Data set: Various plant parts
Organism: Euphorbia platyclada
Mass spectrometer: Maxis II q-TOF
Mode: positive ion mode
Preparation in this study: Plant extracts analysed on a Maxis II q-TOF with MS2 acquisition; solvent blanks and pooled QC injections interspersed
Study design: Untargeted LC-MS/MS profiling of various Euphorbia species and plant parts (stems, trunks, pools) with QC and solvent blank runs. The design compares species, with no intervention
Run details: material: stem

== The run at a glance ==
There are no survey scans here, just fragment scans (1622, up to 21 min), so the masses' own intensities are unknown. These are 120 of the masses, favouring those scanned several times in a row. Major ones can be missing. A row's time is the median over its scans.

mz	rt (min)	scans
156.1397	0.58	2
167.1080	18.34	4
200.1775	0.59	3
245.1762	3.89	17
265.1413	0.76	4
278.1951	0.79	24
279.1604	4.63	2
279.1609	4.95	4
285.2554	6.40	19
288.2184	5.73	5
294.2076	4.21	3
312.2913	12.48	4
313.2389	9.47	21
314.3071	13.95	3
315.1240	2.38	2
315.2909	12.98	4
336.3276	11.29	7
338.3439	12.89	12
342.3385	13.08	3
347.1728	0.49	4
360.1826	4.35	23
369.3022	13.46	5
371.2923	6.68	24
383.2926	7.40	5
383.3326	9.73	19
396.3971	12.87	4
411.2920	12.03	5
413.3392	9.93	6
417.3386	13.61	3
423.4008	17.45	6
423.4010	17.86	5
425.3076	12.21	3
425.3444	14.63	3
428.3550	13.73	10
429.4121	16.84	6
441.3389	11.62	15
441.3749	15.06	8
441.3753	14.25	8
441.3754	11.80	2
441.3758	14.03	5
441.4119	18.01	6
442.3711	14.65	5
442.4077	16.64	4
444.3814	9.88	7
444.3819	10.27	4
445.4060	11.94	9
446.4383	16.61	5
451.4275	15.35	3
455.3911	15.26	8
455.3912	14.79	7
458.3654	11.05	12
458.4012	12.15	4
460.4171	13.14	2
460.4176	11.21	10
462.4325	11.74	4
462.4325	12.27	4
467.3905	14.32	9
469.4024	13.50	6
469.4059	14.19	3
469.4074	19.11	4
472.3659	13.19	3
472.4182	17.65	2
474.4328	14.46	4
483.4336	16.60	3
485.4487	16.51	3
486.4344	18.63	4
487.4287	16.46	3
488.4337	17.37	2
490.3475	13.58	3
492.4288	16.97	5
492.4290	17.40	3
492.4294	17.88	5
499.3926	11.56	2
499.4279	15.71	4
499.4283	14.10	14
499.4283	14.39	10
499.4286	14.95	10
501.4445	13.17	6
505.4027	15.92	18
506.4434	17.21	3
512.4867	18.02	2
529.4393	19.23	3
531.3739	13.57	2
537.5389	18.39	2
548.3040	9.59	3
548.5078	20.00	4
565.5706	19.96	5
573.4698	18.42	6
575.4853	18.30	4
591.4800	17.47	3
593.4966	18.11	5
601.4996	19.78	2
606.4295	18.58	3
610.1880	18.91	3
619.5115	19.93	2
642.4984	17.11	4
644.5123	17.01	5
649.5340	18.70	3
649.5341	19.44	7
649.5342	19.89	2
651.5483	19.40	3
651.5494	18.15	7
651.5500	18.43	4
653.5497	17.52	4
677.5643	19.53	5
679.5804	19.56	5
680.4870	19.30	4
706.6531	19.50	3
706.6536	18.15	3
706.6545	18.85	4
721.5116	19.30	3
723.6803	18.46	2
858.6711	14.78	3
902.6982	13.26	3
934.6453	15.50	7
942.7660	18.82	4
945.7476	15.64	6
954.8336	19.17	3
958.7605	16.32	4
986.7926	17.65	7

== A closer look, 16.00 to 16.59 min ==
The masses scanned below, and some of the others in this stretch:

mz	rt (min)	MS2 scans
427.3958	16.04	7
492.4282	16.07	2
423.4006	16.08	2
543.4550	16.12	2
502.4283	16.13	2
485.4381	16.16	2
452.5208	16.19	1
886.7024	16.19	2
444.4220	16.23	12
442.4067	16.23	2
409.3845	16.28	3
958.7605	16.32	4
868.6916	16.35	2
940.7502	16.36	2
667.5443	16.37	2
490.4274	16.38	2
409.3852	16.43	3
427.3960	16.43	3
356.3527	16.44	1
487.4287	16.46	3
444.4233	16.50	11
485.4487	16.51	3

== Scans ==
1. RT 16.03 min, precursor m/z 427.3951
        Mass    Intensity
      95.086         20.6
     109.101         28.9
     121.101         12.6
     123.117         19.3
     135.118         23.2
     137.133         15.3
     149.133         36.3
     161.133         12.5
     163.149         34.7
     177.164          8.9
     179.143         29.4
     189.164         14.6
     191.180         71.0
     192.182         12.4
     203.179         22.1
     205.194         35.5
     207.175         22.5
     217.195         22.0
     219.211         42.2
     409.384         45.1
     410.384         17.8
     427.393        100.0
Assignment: Ion formula C30H51O+; adduct and structure open. A better scan would help confirm this. Estimated probability 0.97.
Annotated peaks:
  95.086 C7H11+
  109.101 C8H13+
  137.133 C10H17+
  161.133 C12H17+
  177.164 C13H21+
  179.143 C12H19O+
  189.164 C14H21+
  205.194 C15H25+
  207.175 C14H23O+
  217.195 C16H25+
  219.211 C16H27+
  409.384 C30H49+ (H2O lost)
  427.393 C30H51O+ (precursor)

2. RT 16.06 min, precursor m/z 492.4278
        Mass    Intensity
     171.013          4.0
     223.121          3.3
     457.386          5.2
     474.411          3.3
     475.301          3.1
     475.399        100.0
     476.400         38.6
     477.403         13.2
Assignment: Mass differences fit NH3 to 475.399. Formula: undetermined. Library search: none.

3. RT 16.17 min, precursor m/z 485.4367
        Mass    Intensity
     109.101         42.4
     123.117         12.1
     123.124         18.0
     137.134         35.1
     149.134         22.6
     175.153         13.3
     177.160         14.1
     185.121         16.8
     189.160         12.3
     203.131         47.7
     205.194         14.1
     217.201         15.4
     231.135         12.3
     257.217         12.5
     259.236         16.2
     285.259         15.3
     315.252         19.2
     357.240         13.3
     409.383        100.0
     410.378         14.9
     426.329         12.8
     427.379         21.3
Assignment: Ion formula probably C33H57O2+. A better scan would help confirm this. Much of the strong signal is not assigned to this ion.

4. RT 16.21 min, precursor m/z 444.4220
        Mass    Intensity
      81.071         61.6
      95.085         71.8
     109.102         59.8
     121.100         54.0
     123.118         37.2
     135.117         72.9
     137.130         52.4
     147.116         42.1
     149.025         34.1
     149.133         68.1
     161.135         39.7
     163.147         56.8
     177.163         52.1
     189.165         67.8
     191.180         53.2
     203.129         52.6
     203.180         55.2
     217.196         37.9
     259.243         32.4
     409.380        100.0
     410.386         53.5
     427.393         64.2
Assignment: Ion formula C30H54NO+; adduct and structure open. Estimated probability 0.93.
Annotated peaks:
  81.071 C6H9+
  95.085 C7H11+
  109.102 C8H13+
  147.116 C11H15+
  177.163 C13H21+
  189.165 C14H21+
  217.196 C16H25+
  259.243 C19H31+
  409.380 C30H49+ (H2O + NH3 lost)
  427.393 C30H51O+ (NH3 lost)

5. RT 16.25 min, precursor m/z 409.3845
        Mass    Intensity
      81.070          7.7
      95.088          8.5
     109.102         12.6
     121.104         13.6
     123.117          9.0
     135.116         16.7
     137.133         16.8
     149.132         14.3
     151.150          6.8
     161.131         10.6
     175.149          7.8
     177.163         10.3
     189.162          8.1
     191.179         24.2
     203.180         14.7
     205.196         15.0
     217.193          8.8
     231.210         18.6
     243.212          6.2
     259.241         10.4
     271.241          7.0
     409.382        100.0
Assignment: Ion formula C30H49+; adduct and structure open. Estimated probability 1.00.
Annotated peaks:
  81.070 C6H9+
  109.102 C8H13+
  137.133 C10H17+
  161.131 C12H17+
  175.149 C13H19+
  177.163 C13H21+
  189.162 C14H21+
  205.196 C15H25+
  217.193 C16H25+
  231.210 C17H27+
  243.212 C18H27+
  259.241 C19H31+
  271.241 C20H31+
  409.382 C30H49+ (precursor)

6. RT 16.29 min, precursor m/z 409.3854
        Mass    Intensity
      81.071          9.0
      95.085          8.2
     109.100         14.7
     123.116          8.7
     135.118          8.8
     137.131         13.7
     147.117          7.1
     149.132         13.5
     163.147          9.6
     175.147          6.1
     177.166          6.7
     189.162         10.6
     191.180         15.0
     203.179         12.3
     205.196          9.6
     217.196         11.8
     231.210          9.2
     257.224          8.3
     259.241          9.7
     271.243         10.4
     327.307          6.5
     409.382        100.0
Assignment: Ion formula C30H49+; adduct and structure open. Estimated probability 1.00.
Annotated peaks:
  81.071 C6H9+
  95.085 C7H11+
  109.100 C8H13+
  137.131 C10H17+
  147.117 C11H15+
  175.147 C13H19+
  189.162 C14H21+
  205.196 C15H25+
  217.196 C16H25+
  231.210 C17H27+
  257.224 C19H29+
  259.241 C19H31+
  271.243 C20H31+
  327.307 C24H39+ (C6H10 lost)
  409.382 C30H49+ (precursor)

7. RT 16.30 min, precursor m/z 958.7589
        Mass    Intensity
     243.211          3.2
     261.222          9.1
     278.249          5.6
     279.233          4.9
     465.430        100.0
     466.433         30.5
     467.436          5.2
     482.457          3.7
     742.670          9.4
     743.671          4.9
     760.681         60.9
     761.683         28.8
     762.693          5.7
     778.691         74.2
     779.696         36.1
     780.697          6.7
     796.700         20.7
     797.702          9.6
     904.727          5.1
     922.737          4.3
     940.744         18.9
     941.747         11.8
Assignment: Mass differences fit H2O to 940.744, C6H10O5 to 796.700, C6H12O6 to 778.691. Formula: undetermined. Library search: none.

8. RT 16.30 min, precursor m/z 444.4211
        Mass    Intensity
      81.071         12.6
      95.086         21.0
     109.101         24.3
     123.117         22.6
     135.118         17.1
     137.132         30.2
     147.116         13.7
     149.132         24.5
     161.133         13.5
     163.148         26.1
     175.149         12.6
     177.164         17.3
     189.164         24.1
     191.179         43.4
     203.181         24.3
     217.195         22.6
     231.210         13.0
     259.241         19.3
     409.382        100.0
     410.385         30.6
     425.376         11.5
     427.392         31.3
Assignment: Ion formula C30H54NO+; adduct and structure open. Estimated probability 0.93.
Annotated peaks:
  81.071 C6H9+
  95.086 C7H11+
  109.101 C8H13+
  137.132 C10H17+
  147.116 C11H15+
  161.133 C12H17+
  175.149 C13H19+
  177.164 C13H21+
  189.164 C14H21+
  217.195 C16H25+
  231.210 C17H27+
  259.241 C19H31+
  409.382 C30H49+ (H2O + NH3 lost)
  427.392 C30H51O+ (NH3 lost)

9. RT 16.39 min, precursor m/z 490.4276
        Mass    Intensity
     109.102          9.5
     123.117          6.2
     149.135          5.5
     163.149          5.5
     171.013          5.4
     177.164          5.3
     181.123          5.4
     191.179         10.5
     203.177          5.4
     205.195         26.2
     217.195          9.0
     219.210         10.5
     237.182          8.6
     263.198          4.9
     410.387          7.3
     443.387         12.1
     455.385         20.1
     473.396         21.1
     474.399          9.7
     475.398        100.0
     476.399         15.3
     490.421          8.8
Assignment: Ion formula C31H56NO3+; adduct and structure open. Estimated probability 0.96.
Annotated peaks:
  109.102 C8H13+
  177.164 C13H21+
  181.123 C11H17O2+
  205.195 C15H25+
  217.195 C16H25+
  219.210 C16H27+
  263.198 C17H27O2+
  443.387 C30H51O2+ (CH5NO lost)
  455.385 C31H51O2+ (H2O + NH3 lost)
  473.396 C31H53O3+ (NH3 lost)
  490.421 C31H56NO3+ (precursor)

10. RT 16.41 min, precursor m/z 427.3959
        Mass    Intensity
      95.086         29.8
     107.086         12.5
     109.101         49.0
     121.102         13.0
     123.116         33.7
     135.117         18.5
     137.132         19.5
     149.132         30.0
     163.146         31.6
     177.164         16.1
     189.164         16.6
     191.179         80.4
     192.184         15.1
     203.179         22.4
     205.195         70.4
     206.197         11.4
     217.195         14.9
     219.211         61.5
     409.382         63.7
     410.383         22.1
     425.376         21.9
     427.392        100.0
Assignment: Ion formula probably C30H51O+. A better scan would help confirm this. Estimated probability 0.89.
Annotated peaks:
  95.086 C7H11+
  107.086 C8H11+
  109.101 C8H13+
  137.132 C10H17+
  177.164 C13H21+
  189.164 C14H21+
  205.195 C15H25+
  217.195 C16H25+
  219.211 C16H27+
  409.382 C30H49+ (H2O lost)
  427.392 C30H51O+ (precursor)

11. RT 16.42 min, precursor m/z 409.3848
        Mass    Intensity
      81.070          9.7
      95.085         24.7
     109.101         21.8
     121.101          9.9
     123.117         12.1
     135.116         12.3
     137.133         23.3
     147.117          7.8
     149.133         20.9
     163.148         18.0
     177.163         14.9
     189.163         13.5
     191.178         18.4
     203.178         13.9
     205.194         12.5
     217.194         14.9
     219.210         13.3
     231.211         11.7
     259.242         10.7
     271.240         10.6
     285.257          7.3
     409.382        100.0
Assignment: Ion formula C30H49+; adduct and structure open. Estimated probability 1.00.
Annotated peaks:
  81.070 C6H9+
  95.085 C7H11+
  109.101 C8H13+
  137.133 C10H17+
  147.117 C11H15+
  177.163 C13H21+
  189.163 C14H21+
  205.194 C15H25+
  217.194 C16H25+
  219.210 C16H27+
  231.211 C17H27+
  259.242 C19H31+
  271.240 C20H31+
  285.257 C21H33+
  409.382 C30H49+ (precursor)

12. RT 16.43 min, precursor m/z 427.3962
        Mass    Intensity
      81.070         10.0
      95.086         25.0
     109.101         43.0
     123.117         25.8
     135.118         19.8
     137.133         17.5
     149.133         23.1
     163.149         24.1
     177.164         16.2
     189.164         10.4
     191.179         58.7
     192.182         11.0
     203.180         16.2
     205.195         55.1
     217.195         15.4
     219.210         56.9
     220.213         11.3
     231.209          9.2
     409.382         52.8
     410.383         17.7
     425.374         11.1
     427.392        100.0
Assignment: Ion formula C30H51O+; adduct and structure open. A better scan would help confirm this. Estimated probability 0.92.
Annotated peaks:
  81.070 C6H9+
  95.086 C7H11+
  109.101 C8H13+
  137.133 C10H17+
  177.164 C13H21+
  189.164 C14H21+
  205.195 C15H25+
  217.195 C16H25+
  219.210 C16H27+
  231.209 C17H27+
  409.382 C30H49+ (H2O lost)
  427.392 C30H51O+ (precursor)

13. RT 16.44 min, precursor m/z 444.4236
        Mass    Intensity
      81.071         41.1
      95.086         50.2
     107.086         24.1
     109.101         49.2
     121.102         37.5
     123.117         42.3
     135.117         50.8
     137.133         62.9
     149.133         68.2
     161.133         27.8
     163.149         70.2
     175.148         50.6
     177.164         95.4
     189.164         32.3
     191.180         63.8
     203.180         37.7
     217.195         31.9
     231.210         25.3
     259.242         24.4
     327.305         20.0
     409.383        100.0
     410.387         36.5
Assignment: Likely formula C30H50O ([M+NH4]+, ion C30H54NO+). Estimated probability 0.87.
Annotated peaks:
  81.071 C6H9+
  95.086 C7H11+
  107.086 C8H11+
  109.101 C8H13+
  137.133 C10H17+
  161.133 C12H17+
  175.148 C13H19+
  177.164 C13H21+
  189.164 C14H21+
  217.195 C16H25+
  231.210 C17H27+
  259.242 C19H31+
  327.305 C24H39+
  409.383 C30H49+ (H2O + NH3 lost)

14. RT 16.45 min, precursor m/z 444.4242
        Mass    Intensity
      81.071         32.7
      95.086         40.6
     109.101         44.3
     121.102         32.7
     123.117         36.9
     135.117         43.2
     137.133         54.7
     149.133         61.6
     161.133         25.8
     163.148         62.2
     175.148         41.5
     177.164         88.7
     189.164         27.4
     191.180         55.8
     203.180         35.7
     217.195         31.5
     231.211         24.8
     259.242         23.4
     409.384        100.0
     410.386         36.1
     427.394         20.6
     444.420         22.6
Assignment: Likely formula C30H50O ([M+NH4]+, ion C30H54NO+). Estimated probability 0.87.
Annotated peaks:
  81.071 C6H9+
  95.086 C7H11+
  109.101 C8H13+
  137.133 C10H17+
  161.133 C12H17+
  175.148 C13H19+
  177.164 C13H21+
  189.164 C14H21+
  217.195 C16H25+
  231.211 C17H27+
  259.242 C19H31+
  409.384 C30H49+ (H2O + NH3 lost)
  427.394 C30H51O+ (NH3 lost)
  444.420 C30H54NO+ (precursor)

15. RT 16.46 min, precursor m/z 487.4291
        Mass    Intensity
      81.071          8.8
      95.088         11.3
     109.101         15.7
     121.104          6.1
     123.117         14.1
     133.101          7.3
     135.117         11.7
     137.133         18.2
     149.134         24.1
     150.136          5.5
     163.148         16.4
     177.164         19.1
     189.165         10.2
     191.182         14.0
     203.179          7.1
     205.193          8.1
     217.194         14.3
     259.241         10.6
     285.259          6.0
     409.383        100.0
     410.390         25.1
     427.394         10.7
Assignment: Mass differences fit C6H6 to 409.383. Low-mass fragments fit 137.133 C10H17+, 81.071 C6H9+. Tentative formulas, best first: C36H55+ 0.37; C31H55N2O2+ 0.08. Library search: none.

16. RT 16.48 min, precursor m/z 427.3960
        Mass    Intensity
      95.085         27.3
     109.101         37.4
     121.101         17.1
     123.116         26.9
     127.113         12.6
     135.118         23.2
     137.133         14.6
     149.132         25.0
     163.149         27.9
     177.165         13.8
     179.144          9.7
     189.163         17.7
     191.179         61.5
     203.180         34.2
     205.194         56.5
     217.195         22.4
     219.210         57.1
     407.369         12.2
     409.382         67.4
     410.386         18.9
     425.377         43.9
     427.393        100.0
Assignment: Ion formula C30H51O+; adduct and structure open. A better scan would help confirm this. Estimated probability 0.98.
Annotated peaks:
  95.085 C7H11+
  109.101 C8H13+
  127.113 C8H15O+
  137.133 C10H17+
  177.165 C13H21+
  179.144 C12H19O+
  189.163 C14H21+
  205.194 C15H25+
  217.195 C16H25+
  219.210 C16H27+
  409.382 C30H49+ (H2O lost)
  427.393 C30H51O+ (precursor)

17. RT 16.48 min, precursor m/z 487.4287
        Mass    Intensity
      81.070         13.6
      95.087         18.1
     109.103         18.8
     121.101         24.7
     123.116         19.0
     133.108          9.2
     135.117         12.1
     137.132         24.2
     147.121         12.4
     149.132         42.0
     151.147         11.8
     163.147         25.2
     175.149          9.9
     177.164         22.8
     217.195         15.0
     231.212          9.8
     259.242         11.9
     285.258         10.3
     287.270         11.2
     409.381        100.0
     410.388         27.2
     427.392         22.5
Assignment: Mass differences fit C6H6 to 409.381. Low-mass fragments fit 109.103 C8H13+, 95.087 C7H11+. Tentative formulas, best first: C31H55N2O2+ 0.18. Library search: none.

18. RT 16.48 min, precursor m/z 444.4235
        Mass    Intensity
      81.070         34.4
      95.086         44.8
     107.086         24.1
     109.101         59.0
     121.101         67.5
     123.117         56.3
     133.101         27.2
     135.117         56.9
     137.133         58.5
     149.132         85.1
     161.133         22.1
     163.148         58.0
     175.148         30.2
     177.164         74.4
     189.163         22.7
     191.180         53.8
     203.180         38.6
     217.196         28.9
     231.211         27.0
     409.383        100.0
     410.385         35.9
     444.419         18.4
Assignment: Likely formula C30H50O ([M+NH4]+, ion C30H54NO+). Estimated probability 0.87.
Annotated peaks:
  81.070 C6H9+
  95.086 C7H11+
  107.086 C8H11+
  109.101 C8H13+
  133.101 C10H13+
  137.133 C10H17+
  161.133 C12H17+
  175.148 C13H19+
  177.164 C13H21+
  189.163 C14H21+
  217.196 C16H25+
  231.211 C17H27+
  409.383 C30H49+ (H2O + NH3 lost)
  444.419 C30H54NO+ (precursor)

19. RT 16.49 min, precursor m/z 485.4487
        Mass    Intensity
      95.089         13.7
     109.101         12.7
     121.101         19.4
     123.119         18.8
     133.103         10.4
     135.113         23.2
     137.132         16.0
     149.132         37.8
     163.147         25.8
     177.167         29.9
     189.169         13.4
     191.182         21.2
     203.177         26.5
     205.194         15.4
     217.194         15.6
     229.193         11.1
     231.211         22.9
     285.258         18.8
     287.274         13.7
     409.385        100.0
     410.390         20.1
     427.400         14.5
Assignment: Ion formula probably C32H57N2O+. Another ion of the same compound would help confirm this. Estimated probability 0.87.
Annotated peaks:
  109.101 C8H13+
  133.103 C10H13+
  137.132 C10H17+
  205.194 C15H25+
  217.194 C16H25+
  229.193 C17H25+
  231.211 C17H27+
  285.258 C21H33+
  287.274 C21H35+
  409.385 C30H49+ (C2H8N2O lost)
  427.400 C29H51N2+ (C3H6O lost)

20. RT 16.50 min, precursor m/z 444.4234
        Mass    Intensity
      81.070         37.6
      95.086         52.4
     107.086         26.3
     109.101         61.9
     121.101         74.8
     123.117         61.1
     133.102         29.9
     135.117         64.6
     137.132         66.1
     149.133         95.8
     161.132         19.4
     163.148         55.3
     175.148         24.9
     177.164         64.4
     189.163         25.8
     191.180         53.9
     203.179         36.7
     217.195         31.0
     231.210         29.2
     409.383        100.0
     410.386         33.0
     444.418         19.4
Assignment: Likely formula C30H50O ([M+NH4]+, ion C30H54NO+). Estimated probability 0.86.
Annotated peaks:
  81.070 C6H9+
  95.086 C7H11+
  107.086 C8H11+
  109.101 C8H13+
  133.102 C10H13+
  137.132 C10H17+
  161.132 C12H17+
  175.148 C13H19+
  177.164 C13H21+
  189.163 C14H21+
  217.195 C16H25+
  231.210 C17H27+
  409.383 C30H49+ (H2O + NH3 lost)
  444.418 C30H54NO+ (precursor)

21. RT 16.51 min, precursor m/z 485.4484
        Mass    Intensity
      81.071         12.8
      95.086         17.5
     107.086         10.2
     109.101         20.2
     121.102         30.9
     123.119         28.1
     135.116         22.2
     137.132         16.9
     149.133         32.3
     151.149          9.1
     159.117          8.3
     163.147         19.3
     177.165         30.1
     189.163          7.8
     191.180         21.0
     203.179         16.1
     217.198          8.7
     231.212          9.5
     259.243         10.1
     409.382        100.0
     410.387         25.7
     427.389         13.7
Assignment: Ion formula probably C32H57N2O+. Another ion of the same compound would help confirm this. Estimated probability 0.87.
Annotated peaks:
  81.071 C6H9+
  95.086 C7H11+
  107.086 C8H11+
  109.101 C8H13+
  137.132 C10H17+
  151.149 C11H19+
  159.117 C12H15+
  177.165 C13H21+
  189.163 C14H21+
  231.212 C17H27+
  259.243 C19H31+
  409.382 C30H49+ (C2H8N2O lost)
  427.389 C30H51O+ (C2H6N2 lost)

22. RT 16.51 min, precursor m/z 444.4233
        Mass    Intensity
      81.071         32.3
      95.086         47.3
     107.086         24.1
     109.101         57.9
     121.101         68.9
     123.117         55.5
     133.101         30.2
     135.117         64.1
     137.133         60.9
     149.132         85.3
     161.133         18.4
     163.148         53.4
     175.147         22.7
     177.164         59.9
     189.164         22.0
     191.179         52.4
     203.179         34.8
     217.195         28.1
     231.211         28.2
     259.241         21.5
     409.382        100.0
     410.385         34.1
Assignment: Likely formula C30H50O ([M+NH4]+, ion C30H54NO+). Estimated probability 0.86.
Annotated peaks:
  81.071 C6H9+
  95.086 C7H11+
  107.086 C8H11+
  109.101 C8H13+
  133.101 C10H13+
  137.133 C10H17+
  161.133 C12H17+
  175.147 C13H19+
  177.164 C13H21+
  189.164 C14H21+
  217.195 C16H25+
  231.211 C17H27+
  259.241 C19H31+
  409.382 C30H49+ (H2O + NH3 lost)

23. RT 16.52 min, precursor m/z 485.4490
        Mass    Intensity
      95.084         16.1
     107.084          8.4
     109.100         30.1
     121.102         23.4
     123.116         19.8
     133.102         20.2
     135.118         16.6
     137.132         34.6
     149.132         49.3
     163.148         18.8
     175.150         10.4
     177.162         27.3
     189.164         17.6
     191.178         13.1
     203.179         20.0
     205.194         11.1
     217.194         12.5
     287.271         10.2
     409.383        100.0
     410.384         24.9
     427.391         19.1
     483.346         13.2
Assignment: Ion formula probably C32H57N2O+. Another ion of the same compound would help confirm this. Estimated probability 0.85.
Annotated peaks:
  95.084 C7H11+
  107.084 C8H11+
  109.100 C8H13+
  133.102 C10H13+
  137.132 C10H17+
  175.150 C13H19+
  177.162 C13H21+
  189.164 C14H21+
  205.194 C15H25+
  217.194 C16H25+
  287.271 C21H35+
  409.383 C30H49+ (C2H8N2O lost)
  427.391 C30H51O+ (C2H6N2 lost)

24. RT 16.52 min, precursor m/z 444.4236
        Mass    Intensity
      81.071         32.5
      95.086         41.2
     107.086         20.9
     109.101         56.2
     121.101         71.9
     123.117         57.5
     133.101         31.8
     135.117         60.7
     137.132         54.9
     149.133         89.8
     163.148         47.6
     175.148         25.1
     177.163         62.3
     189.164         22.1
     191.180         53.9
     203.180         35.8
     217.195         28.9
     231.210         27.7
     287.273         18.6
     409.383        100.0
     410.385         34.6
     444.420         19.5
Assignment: Likely formula C30H50O ([M+NH4]+, ion C30H54NO+). Estimated probability 0.86.
Annotated peaks:
  81.071 C6H9+
  95.086 C7H11+
  107.086 C8H11+
  109.101 C8H13+
  133.101 C10H13+
  137.132 C10H17+
  175.148 C13H19+
  177.163 C13H21+
  189.164 C14H21+
  217.195 C16H25+
  231.210 C17H27+
  287.273 C21H35+
  409.383 C30H49+ (H2O + NH3 lost)
  444.420 C30H54NO+ (precursor)

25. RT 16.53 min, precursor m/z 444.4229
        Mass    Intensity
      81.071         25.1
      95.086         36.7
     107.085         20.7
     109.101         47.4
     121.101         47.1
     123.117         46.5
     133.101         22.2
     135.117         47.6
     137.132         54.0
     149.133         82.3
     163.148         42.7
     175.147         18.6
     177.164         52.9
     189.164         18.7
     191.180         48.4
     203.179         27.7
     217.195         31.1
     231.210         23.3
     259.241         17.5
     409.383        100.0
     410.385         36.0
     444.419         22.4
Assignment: Likely formula C30H50O ([M+NH4]+, ion C30H54NO+). Estimated probability 0.87. Likely class: Prenol lipids.
Annotated peaks:
  81.071 C6H9+
  95.086 C7H11+
  107.085 C8H11+
  109.101 C8H13+
  133.101 C10H13+
  137.132 C10H17+
  175.147 C13H19+
  177.164 C13H21+
  189.164 C14H21+
  217.195 C16H25+
  231.210 C17H27+
  259.241 C19H31+
  409.383 C30H49+ (H2O + NH3 lost)
  444.419 C30H54NO+ (precursor)

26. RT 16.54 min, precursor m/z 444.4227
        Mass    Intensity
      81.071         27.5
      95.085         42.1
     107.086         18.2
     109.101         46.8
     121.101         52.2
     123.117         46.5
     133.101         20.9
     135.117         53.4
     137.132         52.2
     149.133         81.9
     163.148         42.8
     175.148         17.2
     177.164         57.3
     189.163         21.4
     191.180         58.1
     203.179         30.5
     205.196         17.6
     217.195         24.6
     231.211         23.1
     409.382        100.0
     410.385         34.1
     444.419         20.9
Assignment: Ion formula C30H54NO+; adduct and structure open. Estimated probability 0.99.
Annotated peaks:
  81.071 C6H9+
  95.085 C7H11+
  107.086 C8H11+
  109.101 C8H13+
  133.101 C10H13+
  137.132 C10H17+
  175.148 C13H19+
  177.164 C13H21+
  189.163 C14H21+
  205.196 C15H25+
  217.195 C16H25+
  231.211 C17H27+
  409.382 C30H49+ (H2O + NH3 lost)
  444.419 C30H54NO+ (precursor)

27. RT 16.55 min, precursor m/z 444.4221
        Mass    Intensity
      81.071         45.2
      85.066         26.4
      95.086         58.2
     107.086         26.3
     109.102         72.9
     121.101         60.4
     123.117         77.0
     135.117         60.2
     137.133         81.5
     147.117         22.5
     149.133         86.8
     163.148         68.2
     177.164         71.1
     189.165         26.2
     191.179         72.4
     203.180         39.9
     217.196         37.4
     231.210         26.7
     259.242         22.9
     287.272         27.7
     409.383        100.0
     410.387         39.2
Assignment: Ion formula C30H54NO+; adduct and structure open. Estimated probability 0.99.
Annotated peaks:
  81.071 C6H9+
  85.066 C5H9O+
  95.086 C7H11+
  107.086 C8H11+
  109.102 C8H13+
  137.133 C10H17+
  147.117 C11H15+
  177.164 C13H21+
  189.165 C14H21+
  217.196 C16H25+
  231.210 C17H27+
  259.242 C19H31+
  287.272 C21H35+
  409.383 C30H49+ (H2O + NH3 lost)

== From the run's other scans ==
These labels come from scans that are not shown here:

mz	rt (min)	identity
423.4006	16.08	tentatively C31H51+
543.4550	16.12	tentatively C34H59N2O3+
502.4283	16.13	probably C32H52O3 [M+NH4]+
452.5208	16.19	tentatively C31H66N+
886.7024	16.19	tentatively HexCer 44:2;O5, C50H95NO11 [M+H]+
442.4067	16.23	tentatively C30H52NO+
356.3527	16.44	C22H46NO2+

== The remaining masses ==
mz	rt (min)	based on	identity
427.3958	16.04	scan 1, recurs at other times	probably C30H51O+ (perhaps background, or a peak's tail)
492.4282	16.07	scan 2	no label
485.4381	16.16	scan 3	tentatively C33H57O2+ (the spectrum may be mixed)
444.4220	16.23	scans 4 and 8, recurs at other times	C30H54NO+ (perhaps background, or a peak's tail)
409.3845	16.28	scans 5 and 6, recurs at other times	C30H49+ (perhaps background, or a peak's tail)
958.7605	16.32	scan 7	no label
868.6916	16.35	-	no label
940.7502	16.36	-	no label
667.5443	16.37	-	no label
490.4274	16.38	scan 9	C31H56NO3+
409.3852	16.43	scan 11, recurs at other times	C30H49+ (perhaps background, or a peak's tail)
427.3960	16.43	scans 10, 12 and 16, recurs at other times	tentatively C30H51O+ (perhaps background, or a peak's tail)
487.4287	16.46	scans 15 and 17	no label
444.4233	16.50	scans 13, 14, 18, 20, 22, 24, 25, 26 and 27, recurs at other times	probably C30H50O [M+NH4]+ (perhaps background, or a peak's tail)
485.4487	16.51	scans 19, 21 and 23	tentatively C32H57N2O+